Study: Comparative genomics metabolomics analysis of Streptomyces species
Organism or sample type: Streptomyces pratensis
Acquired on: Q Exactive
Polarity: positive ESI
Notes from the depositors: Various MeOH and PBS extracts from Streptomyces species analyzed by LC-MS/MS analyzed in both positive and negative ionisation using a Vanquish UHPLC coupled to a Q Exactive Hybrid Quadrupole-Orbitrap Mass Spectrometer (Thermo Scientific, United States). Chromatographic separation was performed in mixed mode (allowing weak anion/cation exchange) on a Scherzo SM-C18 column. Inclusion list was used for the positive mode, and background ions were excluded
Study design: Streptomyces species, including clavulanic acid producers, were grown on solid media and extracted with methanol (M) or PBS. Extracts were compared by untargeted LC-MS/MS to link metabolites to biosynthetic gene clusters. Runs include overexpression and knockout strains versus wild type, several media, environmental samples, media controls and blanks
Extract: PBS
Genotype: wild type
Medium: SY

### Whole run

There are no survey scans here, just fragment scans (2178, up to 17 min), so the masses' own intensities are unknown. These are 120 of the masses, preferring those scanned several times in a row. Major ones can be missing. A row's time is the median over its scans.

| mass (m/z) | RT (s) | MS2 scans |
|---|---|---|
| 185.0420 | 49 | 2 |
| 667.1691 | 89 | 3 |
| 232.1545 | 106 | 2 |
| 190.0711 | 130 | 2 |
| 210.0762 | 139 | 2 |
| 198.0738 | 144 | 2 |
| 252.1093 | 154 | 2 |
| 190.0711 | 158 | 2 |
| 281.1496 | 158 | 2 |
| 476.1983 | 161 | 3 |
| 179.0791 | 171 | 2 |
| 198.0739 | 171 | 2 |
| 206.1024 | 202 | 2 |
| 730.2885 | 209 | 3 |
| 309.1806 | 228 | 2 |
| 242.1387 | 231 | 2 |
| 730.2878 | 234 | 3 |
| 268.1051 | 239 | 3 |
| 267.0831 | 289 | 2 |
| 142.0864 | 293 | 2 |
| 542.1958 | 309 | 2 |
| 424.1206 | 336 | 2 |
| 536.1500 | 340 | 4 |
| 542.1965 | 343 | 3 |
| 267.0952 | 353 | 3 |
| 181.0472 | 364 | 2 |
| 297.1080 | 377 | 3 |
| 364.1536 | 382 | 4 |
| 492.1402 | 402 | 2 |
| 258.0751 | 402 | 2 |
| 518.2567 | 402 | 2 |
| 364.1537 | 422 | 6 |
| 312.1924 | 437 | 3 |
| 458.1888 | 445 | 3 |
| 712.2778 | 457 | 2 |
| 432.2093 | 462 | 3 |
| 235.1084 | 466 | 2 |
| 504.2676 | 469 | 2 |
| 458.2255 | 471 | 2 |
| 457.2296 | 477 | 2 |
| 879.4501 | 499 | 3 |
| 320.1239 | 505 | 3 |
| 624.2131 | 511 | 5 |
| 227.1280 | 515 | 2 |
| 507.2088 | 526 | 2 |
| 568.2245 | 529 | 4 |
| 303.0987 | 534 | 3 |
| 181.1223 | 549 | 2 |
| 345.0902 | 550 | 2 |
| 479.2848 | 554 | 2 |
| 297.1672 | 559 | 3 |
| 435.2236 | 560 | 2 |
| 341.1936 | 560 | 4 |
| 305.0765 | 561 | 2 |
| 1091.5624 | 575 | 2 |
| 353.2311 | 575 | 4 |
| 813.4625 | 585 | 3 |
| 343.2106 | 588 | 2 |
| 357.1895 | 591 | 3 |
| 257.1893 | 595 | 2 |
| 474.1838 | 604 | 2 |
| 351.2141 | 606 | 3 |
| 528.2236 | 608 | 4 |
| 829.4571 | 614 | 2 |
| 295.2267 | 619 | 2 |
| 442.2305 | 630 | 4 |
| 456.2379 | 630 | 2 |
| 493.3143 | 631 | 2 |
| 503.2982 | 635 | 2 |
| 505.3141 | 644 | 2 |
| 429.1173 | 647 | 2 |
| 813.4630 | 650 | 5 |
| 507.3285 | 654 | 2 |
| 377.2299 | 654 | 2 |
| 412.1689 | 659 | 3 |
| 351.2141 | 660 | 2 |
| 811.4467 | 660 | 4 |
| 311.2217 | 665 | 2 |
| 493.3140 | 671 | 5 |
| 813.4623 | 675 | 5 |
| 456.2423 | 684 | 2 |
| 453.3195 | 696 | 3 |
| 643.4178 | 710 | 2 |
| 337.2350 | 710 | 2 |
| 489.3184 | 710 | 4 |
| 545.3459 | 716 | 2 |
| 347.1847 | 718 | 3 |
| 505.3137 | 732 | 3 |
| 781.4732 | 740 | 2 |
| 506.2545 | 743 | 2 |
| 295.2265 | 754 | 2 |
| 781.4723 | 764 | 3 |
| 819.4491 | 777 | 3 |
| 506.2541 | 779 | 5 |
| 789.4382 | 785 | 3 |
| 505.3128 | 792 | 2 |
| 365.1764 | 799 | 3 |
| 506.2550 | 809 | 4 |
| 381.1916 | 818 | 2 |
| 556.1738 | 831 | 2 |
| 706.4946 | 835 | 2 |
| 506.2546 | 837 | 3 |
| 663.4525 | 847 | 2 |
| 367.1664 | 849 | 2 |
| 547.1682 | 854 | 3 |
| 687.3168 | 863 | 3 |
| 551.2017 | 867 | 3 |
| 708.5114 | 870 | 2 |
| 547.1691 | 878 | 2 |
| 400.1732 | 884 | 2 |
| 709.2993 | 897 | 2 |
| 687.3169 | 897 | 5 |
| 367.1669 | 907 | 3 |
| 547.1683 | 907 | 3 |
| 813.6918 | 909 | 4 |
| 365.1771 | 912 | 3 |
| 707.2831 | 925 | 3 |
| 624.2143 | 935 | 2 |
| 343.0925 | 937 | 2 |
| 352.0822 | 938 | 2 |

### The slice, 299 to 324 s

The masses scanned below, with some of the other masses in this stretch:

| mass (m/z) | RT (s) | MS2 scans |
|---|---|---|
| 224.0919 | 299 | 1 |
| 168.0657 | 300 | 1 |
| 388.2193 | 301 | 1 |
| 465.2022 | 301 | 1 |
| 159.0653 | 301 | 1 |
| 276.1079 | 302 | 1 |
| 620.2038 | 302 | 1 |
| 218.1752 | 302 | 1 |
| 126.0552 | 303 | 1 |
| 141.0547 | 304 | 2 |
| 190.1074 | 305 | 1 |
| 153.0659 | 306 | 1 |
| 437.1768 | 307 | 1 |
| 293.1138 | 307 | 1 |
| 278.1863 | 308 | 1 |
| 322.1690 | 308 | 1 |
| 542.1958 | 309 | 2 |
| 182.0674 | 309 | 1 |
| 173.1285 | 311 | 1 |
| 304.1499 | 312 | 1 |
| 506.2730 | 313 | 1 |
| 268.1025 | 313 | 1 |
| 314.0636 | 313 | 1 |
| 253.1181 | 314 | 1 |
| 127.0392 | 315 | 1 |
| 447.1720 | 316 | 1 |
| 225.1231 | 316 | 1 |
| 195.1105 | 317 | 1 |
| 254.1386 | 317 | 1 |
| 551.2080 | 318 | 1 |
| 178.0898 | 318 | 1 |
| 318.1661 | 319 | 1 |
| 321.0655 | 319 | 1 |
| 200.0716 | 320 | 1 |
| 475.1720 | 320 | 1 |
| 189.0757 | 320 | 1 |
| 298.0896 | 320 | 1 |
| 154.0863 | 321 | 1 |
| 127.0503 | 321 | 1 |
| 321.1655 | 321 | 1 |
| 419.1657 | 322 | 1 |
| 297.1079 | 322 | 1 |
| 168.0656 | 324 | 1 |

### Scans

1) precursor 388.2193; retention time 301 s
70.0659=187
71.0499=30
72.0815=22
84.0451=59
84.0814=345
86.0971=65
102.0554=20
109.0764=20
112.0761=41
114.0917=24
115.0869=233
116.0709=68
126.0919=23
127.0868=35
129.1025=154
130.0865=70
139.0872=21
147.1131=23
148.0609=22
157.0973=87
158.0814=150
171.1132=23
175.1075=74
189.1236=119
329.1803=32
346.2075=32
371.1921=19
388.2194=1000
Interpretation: Tentative composition C16H30N5O6+. Estimated probability 0.67.
Fragment ions:
70.0659 = C4H8N+
71.0499 = C4H7O+
72.0815 = C4H10N+
84.0451 = C4H6NO+
84.0814 = C5H10N+
86.0971 = C5H12N+
102.0554 = C4H8NO2+
109.0764 = C6H9N2+
112.0761 = C6H10NO+
114.0917 = C6H12NO+
115.0869 = C5H11N2O+
116.0709 = C5H10NO2+
126.0919 = C7H12NO+
127.0868 = C6H11N2O+
129.1025 = C6H13N2O+
130.0865 = C6H12NO2+
139.0872 = C7H11N2O+
147.1131 = C6H15N2O2+
148.0609 = C5H10NO4+
157.0973 = C7H13N2O2+
158.0814 = C7H12NO3+
171.1132 = C8H15N2O2+
175.1075 = C7H15N2O3+
189.1236 = C8H17N2O3+
371.1921 = C16H27N4O6+ (loss of NH3)
388.2194 = precursor

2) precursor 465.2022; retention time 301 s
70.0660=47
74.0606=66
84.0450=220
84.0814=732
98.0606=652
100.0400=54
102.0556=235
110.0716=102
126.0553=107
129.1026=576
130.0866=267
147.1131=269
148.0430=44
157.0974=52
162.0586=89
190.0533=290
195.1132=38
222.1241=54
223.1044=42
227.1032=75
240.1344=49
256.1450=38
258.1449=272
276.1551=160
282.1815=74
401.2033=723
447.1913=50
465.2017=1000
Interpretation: Low-mass fragments fit 157.0974 C7H13N2O2+, 147.1131 C6H15N2O2+, 130.0866 C6H12NO2+, 129.1026 C6H13N2O+, 126.0553 C6H8NO2+, 110.0716 C5H8N3+, 102.0556 C4H8NO2+, 100.0400 C4H6NO2+, 98.0606 C5H8NO+, 84.0814 C5H10N+, 84.0450 C4H6NO+, 74.0606 C3H8NO+. Commonly read as 84.0814 (lysine or pipecolate immonium), 84.0450 (glutamate or glutamine fragment), though other structures fit.

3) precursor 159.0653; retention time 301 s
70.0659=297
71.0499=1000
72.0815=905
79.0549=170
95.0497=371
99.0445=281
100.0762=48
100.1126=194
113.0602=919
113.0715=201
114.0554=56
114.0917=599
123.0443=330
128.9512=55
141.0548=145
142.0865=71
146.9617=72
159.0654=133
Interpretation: Neutral losses: 2 H2O to 123.0443, CH2O2 to 113.0602, C2H4O2 to 99.0445, CH2O2 + H2O to 95.0497. Low-mass fragments fit 141.0548 C7H9O3+, 114.0554 C5H8NO2+, 113.0715 C5H9N2O+, 113.0602 C6H9O2+, 99.0445 C5H7O2+, 95.0497 C6H7O+, 79.0549 C6H7+.

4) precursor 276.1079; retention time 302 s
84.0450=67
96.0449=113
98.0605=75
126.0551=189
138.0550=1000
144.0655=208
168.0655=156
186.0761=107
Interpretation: The ion is C11H18NO7+. Estimated probability 1.00. Class: Organooxygen compounds.
Fragment ions:
84.0450 = C4H6NO+
96.0449 = C5H6NO+
98.0605 = C5H8NO+
126.0551 = C6H8NO2+
138.0550 = C7H8NO2+
144.0655 = C6H10NO3+
168.0655 = C8H10NO3+
186.0761 = C8H12NO4+ (loss of C3H6O3)

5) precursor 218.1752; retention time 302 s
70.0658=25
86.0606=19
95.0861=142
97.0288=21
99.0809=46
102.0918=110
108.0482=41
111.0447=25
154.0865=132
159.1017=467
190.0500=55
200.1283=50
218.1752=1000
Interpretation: Tentative composition C11H24NO3+. Estimated probability 0.70.
Fragment ions:
70.0658 = C4H8N+
86.0606 = C4H8NO+
95.0861 = C7H11+
97.0288 = C5H5O2+
99.0809 = C6H11O+
102.0918 = C5H12NO+
111.0447 = C6H7O2+
159.1017 = C8H15O3+ (loss of C3H9N)
218.1752 = precursor

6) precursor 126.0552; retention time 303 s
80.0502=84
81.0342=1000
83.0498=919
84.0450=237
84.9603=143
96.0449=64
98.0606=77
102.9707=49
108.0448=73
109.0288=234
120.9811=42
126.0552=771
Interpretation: The ion is C6H8NO2+. Estimated probability 0.98.
Fragment ions:
80.0502 = C5H6N+ (loss of CH2O2)
81.0342 = C5H5O+ (loss of CH3NO)
83.0498 = C5H7O+ (loss of HNCO)
84.0450 = C4H6NO+ (loss of C2H2O)
96.0449 = C5H6NO+ (loss of CH2O)
98.0606 = C5H8NO+ (loss of CO)
108.0448 = C6H6NO+ (loss of H2O)
109.0288 = C6H5O2+ (loss of NH3)
126.0552 = precursor

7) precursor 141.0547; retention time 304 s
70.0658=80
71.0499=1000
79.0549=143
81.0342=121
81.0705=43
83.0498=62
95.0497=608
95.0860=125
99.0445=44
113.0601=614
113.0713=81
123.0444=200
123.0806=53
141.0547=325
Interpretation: The ion is C7H9O3+. Estimated probability 0.99.
Fragment ions:
71.0499 = C4H7O+ (loss of C3H2O2)
79.0549 = C6H7+ (loss of CH2O3)
81.0342 = C5H5O+ (loss of C2H4O2)
83.0498 = C5H7O+ (loss of C2H2O2)
95.0497 = C6H7O+ (loss of CH2O2)
99.0445 = C5H7O2+ (loss of C2H2O)
113.0601 = C6H9O2+ (loss of CO)
123.0444 = C7H7O2+ (loss of H2O)
141.0547 = precursor

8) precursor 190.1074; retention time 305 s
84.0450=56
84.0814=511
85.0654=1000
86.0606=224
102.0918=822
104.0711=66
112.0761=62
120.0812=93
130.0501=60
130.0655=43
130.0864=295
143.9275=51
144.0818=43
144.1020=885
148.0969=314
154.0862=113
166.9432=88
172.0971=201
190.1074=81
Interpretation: The ion is C8H16NO4+. Estimated probability 1.00.
Fragment ions:
84.0450 = C4H6NO+
84.0814 = C5H10N+
85.0654 = C5H9O+
86.0606 = C4H8NO+
102.0918 = C5H12NO+ (loss of C3H4O3)
104.0711 = C4H10NO2+ (loss of C4H6O2)
112.0761 = C6H10NO+ (loss of C2H6O3)
130.0501 = C5H8NO3+ (loss of C3H8O)
130.0864 = C6H12NO2+ (loss of C2H4O2)
144.1020 = C7H14NO2+ (loss of CH2O2)
148.0969 = C6H14NO3+ (loss of C2H2O)
154.0862 = C8H12NO2+ (loss of 2 H2O)
172.0971 = C8H14NO3+ (loss of H2O)
190.1074 = precursor

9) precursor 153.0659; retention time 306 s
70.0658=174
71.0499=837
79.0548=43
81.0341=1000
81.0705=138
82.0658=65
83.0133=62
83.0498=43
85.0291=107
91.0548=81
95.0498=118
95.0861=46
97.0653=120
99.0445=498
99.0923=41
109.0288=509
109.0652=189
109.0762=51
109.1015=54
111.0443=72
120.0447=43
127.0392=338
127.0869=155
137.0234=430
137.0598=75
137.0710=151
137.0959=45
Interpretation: The ion is C7H9N2O2+. Estimated probability 0.99.
Fragment ions:
70.0658 = C4H8N+ (loss of C3HNO2)
71.0499 = C4H7O+ (loss of C3H2N2O)
79.0548 = C6H7+ (loss of CH2N2O2)
81.0341 = C5H5O+ (loss of C2H4N2O)
81.0705 = C6H9+ (loss of CN2O2)
82.0658 = C5H8N+ (loss of C2HNO2)
83.0133 = C4H3O2+ (loss of C3H6N2)
83.0498 = C5H7O+ (loss of C2H2N2O)
85.0291 = C4H5O2+ (loss of C3H4N2)
95.0498 = C6H7O+ (loss of CH2N2O)
97.0653 = C6H9O+ (loss of CN2O)
99.0445 = C5H7O2+ (loss of C2H2N2)
109.0288 = C6H5O2+ (loss of CH4N2)
109.0762 = C6H9N2+ (loss of CO2)
111.0443 = C6H7O2+ (loss of CH2N2)

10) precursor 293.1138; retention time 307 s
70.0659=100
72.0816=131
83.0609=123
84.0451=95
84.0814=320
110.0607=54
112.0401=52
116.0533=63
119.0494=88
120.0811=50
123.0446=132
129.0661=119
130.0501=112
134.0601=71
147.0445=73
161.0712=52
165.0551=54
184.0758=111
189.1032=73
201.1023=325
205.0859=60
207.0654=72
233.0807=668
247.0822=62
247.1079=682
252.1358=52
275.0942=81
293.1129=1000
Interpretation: C14H17N2O5+; most likely C14H16N2O5 as [M+H]+. No structure assigned. Estimated probability 0.78. Class: Carboxylic acids and derivatives.
Fragment ions:
70.0659 = C4H8N+
72.0816 = C4H10N+
83.0609 = C4H7N2+
84.0451 = C4H6NO+
84.0814 = C5H10N+
110.0607 = C6H8NO+
112.0401 = C5H6NO2+
119.0494 = C8H7O+
120.0811 = C8H10N+
123.0446 = C7H7O2+
129.0661 = C5H9N2O2+
130.0501 = C5H8NO3+
134.0601 = C8H8NO+
147.0445 = C9H7O2+
161.0712 = C9H9N2O+
165.0551 = C9H9O3+
184.0758 = C12H10NO+
189.1032 = C11H13N2O+
201.1023 = C12H13N2O+ (loss of C2H4O4)
205.0859 = C12H13O3+ (loss of C2H4N2O2)
207.0654 = C11H11O4+ (loss of C3H6N2O)
233.0807 = C13H13O4+ (loss of CH4N2O)
247.1079 = C13H15N2O3+ (loss of CH2O2)
293.1129 = precursor

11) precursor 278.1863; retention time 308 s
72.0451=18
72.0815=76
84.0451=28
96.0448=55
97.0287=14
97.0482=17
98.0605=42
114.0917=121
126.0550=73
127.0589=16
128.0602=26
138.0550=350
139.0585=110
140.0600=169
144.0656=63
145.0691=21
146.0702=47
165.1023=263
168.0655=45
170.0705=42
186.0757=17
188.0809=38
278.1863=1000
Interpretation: Tentative composition C15H24N3O2+. Estimated probability 0.81.
Fragment ions:
72.0451 = C3H6NO+
72.0815 = C4H10N+
84.0451 = C4H6NO+
96.0448 = C5H6NO+
97.0287 = C5H5O2+
98.0605 = C5H8NO+
114.0917 = C6H12NO+
126.0550 = C6H8NO2+
138.0550 = C7H8NO2+
165.1023 = C9H13N2O+
278.1863 = precursor

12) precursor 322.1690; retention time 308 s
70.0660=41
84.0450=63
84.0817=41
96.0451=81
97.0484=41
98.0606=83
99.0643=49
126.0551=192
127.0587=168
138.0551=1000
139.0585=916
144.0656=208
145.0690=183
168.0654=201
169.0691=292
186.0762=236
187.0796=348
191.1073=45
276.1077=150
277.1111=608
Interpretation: Tentative composition C13H25N2O7+. What was isolated is the M+1 isotope of that ion.

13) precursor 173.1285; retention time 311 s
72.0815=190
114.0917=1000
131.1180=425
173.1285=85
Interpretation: C8H16N2O2, seen as [M+H]+. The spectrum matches N-(4-acetamidobutyl)acetamide, C(CCNC(C)=O)CNC(C)=O (MSI level 2). Regioisomers cannot be ruled out by MS2.
Fragment ions:
72.0815 = C4H10N+
114.0917 = C6H12NO+ (loss of C2H5NO)
131.1180 = C6H15N2O+ (loss of C2H2O)
173.1285 = precursor

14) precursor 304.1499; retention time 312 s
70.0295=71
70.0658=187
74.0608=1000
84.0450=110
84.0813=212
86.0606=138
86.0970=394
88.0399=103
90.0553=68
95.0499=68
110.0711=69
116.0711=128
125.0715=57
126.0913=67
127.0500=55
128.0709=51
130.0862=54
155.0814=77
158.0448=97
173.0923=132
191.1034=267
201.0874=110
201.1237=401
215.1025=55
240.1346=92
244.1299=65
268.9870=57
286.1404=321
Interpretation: C12H22N3O6+; most likely C12H21N3O6 as [M+H]+. No structure assigned. Estimated probability 0.86.
Fragment ions:
70.0295 = C3H4NO+
70.0658 = C4H8N+
74.0608 = C3H8NO+
84.0450 = C4H6NO+
84.0813 = C5H10N+
86.0606 = C4H8NO+
86.0970 = C5H12N+
88.0399 = C3H6NO2+
90.0553 = C3H8NO2+
95.0499 = C6H7O+
110.0711 = C5H8N3+
116.0711 = C5H10NO2+
125.0715 = C6H9N2O+
126.0913 = C7H12NO+
127.0500 = C5H7N2O2+
128.0709 = C6H10NO2+
130.0862 = C6H12NO2+
155.0814 = C7H11N2O2+
158.0448 = C6H8NO4+
173.0923 = C7H13N2O3+
191.1034 = C7H15N2O4+
201.0874 = C8H13N2O4+
201.1237 = C9H17N2O3+
215.1025 = C9H15N2O4+ (loss of C3H7NO2)
240.1346 = C11H18N3O3+ (loss of CH2O2 + H2O)
244.1299 = C10H18N3O4+ (loss of C2H4O2)
286.1404 = C12H20N3O5+ (loss of H2O)

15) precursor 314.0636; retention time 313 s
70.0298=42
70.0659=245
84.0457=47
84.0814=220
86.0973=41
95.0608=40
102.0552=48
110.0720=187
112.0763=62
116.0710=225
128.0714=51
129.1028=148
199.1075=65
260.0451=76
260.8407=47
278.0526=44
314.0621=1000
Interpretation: Low-mass fragments fit 128.0714 C6H10NO2+, 116.0710 C5H10NO2+, 112.0763 C6H10NO+, 102.0552 C4H8NO2+, 95.0608 C5H7N2+, 84.0814 C5H10N+. Commonly read as 84.0814 (lysine or pipecolate immonium), though other structures fit.

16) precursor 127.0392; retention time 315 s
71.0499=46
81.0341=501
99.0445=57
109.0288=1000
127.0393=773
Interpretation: The ion is C6H7O3+. Estimated probability 1.00.
Fragment ions:
71.0499 = C4H7O+ (loss of C2O2)
81.0341 = C5H5O+ (loss of CH2O2)
99.0445 = C5H7O2+ (loss of CO)
109.0288 = C6H5O2+ (loss of H2O)
127.0393 = precursor

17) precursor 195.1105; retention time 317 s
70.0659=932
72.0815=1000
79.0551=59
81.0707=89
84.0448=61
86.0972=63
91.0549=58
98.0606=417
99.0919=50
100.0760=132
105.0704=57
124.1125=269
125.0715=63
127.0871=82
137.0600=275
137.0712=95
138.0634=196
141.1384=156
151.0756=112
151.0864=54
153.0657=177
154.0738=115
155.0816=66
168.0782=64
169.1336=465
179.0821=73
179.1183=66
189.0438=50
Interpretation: C8H16N2NaO2+; most likely C8H16N2O2 as [M+Na]+. No structure assigned. This ion alone may not settle the call. Estimated probability 0.71.
Fragment ions:
70.0659 = C4H8N+
72.0815 = C4H10N+
79.0551 = C6H7+
81.0707 = C6H9+
84.0448 = C4H6NO+
86.0972 = C5H12N+
91.0549 = C7H7+
98.0606 = C5H8NO+ (loss of C3H8NNaO)
99.0919 = C5H11N2+ (loss of C3H5NaO2)
100.0760 = C5H10NO+ (loss of C3H6NNaO)
105.0704 = C8H9+
124.1125 = C8H14N+ (loss of H2NNaO2)
125.0715 = C6H9N2O+
127.0871 = C6H11N2O+ (loss of C2H5NaO)

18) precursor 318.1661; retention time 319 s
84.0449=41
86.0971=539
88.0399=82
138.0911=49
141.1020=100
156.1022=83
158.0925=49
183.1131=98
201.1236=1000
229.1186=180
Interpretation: C13H24N3O6+; most likely C13H23N3O6 as [M+H]+. No structure assigned. Estimated probability 0.98.
Fragment ions:
84.0449 = C4H6NO+
86.0971 = C5H12N+
88.0399 = C3H6NO2+
138.0911 = C8H12NO+
141.1020 = C7H13N2O+
156.1022 = C8H14NO2+
158.0925 = C6H12N3O2+
183.1131 = C9H15N2O2+
201.1236 = C9H17N2O3+
229.1186 = C10H17N2O4+ (loss of C3H7NO2)
Ranked candidates for C13H23N3O6 [M+H]+:
Asp-Ile-Ala, CCC(C)C(NC(=O)C(N)CC(=O)O)C(=O)NC(C)C(=O)O: 0.12
Asp-Leu-Ala, CC(C)CC(NC(=O)C(N)CC(=O)O)C(=O)NC(C)C(=O)O: 0.11
none of these: 0.77

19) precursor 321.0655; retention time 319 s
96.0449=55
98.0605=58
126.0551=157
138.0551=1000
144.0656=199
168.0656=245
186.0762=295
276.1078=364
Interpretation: Low-mass fragments fit 168.0656 C8H10NO3+, 138.0551 C7H8NO2+, 126.0551 C6H8NO2+, 98.0605 C5H8NO+, 96.0449 C5H6NO+.

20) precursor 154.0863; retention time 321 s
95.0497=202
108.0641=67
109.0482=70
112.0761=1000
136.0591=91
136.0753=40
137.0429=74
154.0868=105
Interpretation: C8H12NO2+; most likely C8H11NO2 as [M+H]+. No structure assigned. Estimated probability 0.94.
Fragment ions:
95.0497 = C6H7O+ (loss of C2H5NO)
112.0761 = C6H10NO+ (loss of C2H2O)
136.0753 = C8H10NO+ (loss of H2O)
154.0868 = precursor
Ranked candidates for C8H11NO2 [M+H]+:
N-(3-oxocyclohex-1-en-1-yl)acetamide, CC(=O)NC1=CC(=O)CCC1: 0.11
N-(6-hydroxycyclohexa-1,5-dien-1-yl)acetamide, CC(=O)NC1=CCCC=C1O: 0.06
none of these: 0.83

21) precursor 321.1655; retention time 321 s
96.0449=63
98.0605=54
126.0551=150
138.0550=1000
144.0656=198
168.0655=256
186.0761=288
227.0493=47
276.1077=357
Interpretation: The ion is C13H25N2O7+. Estimated probability 1.00. Class: Organooxygen compounds.
Fragment ions:
96.0449 = C5H6NO+
98.0605 = C5H8NO+
126.0551 = C6H8NO2+
138.0550 = C7H8NO2+
144.0656 = C6H10NO3+
168.0655 = C8H10NO3+
186.0761 = C8H12NO4+
276.1077 = C11H18NO7+ (loss of C2H7N)

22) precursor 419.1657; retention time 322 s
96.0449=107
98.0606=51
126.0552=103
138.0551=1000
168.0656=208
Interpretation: Ranked ion formulas (unconfirmed): C17H27N2O10+, score 0.79. The first would be C17H26N2O10 as [M+H]+. Assuming C17H27N2O10+: assigned product ions: 168.0656 C8H10NO3+, 138.0551 C7H8NO2+, 126.0552 C6H8NO2+, 98.0606 C5H8NO+, 96.0449 C5H6NO+.

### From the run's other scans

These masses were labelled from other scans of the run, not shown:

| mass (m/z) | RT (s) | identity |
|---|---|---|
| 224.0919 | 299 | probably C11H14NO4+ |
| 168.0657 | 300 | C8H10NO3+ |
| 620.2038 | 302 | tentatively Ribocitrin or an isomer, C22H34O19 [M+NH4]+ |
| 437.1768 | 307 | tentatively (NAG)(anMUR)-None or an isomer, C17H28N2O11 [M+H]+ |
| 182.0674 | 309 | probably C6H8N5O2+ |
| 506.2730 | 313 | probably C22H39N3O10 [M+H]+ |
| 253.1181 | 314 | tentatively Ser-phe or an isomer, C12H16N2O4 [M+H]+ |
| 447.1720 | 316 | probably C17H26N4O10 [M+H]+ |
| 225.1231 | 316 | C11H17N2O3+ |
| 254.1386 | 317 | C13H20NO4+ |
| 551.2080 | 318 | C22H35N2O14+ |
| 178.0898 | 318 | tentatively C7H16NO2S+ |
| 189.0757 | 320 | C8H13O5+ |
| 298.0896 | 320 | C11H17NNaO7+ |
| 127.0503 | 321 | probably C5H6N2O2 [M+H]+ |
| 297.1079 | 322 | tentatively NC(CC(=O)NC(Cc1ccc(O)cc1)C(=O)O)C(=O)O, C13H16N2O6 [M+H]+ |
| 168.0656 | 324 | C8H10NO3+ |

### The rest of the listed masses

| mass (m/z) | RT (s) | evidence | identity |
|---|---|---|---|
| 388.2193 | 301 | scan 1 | tentatively C16H30N5O6+ |
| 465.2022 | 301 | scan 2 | unknown |
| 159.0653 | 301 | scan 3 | unknown |
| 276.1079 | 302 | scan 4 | C11H18NO7+ |
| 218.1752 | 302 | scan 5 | tentatively C11H24NO3+ |
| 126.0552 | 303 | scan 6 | C6H8NO2+ |
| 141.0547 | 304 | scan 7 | C7H9O3+ |
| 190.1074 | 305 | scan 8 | C8H16NO4+ |
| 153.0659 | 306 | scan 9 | C7H9N2O2+ |
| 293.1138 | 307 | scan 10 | probably C14H16N2O5 [M+H]+ |
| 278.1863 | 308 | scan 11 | tentatively C15H24N3O2+ |
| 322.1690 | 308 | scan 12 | perhaps an isotope peak of C13H25N2O7+ |
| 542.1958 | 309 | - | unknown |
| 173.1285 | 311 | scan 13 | putatively N-(4-acetamidobutyl)acetamide, C8H16N2O2 [M+H]+ |
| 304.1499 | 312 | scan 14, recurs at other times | probably C12H21N3O6 [M+H]+ (perhaps background, or a peak's tail) |
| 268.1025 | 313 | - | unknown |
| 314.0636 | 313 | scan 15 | unknown |
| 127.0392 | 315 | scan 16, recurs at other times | C6H7O3+ (perhaps background, or a peak's tail) |
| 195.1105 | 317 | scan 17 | probably C8H16N2O2 [M+Na]+ |
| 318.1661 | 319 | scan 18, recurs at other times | probably C13H23N3O6 [M+H]+ (perhaps background, or a peak's tail) |
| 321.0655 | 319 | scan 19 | unknown |
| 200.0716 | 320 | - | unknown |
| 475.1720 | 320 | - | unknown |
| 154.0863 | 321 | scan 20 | probably C8H11NO2 [M+H]+ |
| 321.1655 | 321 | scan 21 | C13H25N2O7+ |
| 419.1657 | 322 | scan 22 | unknown |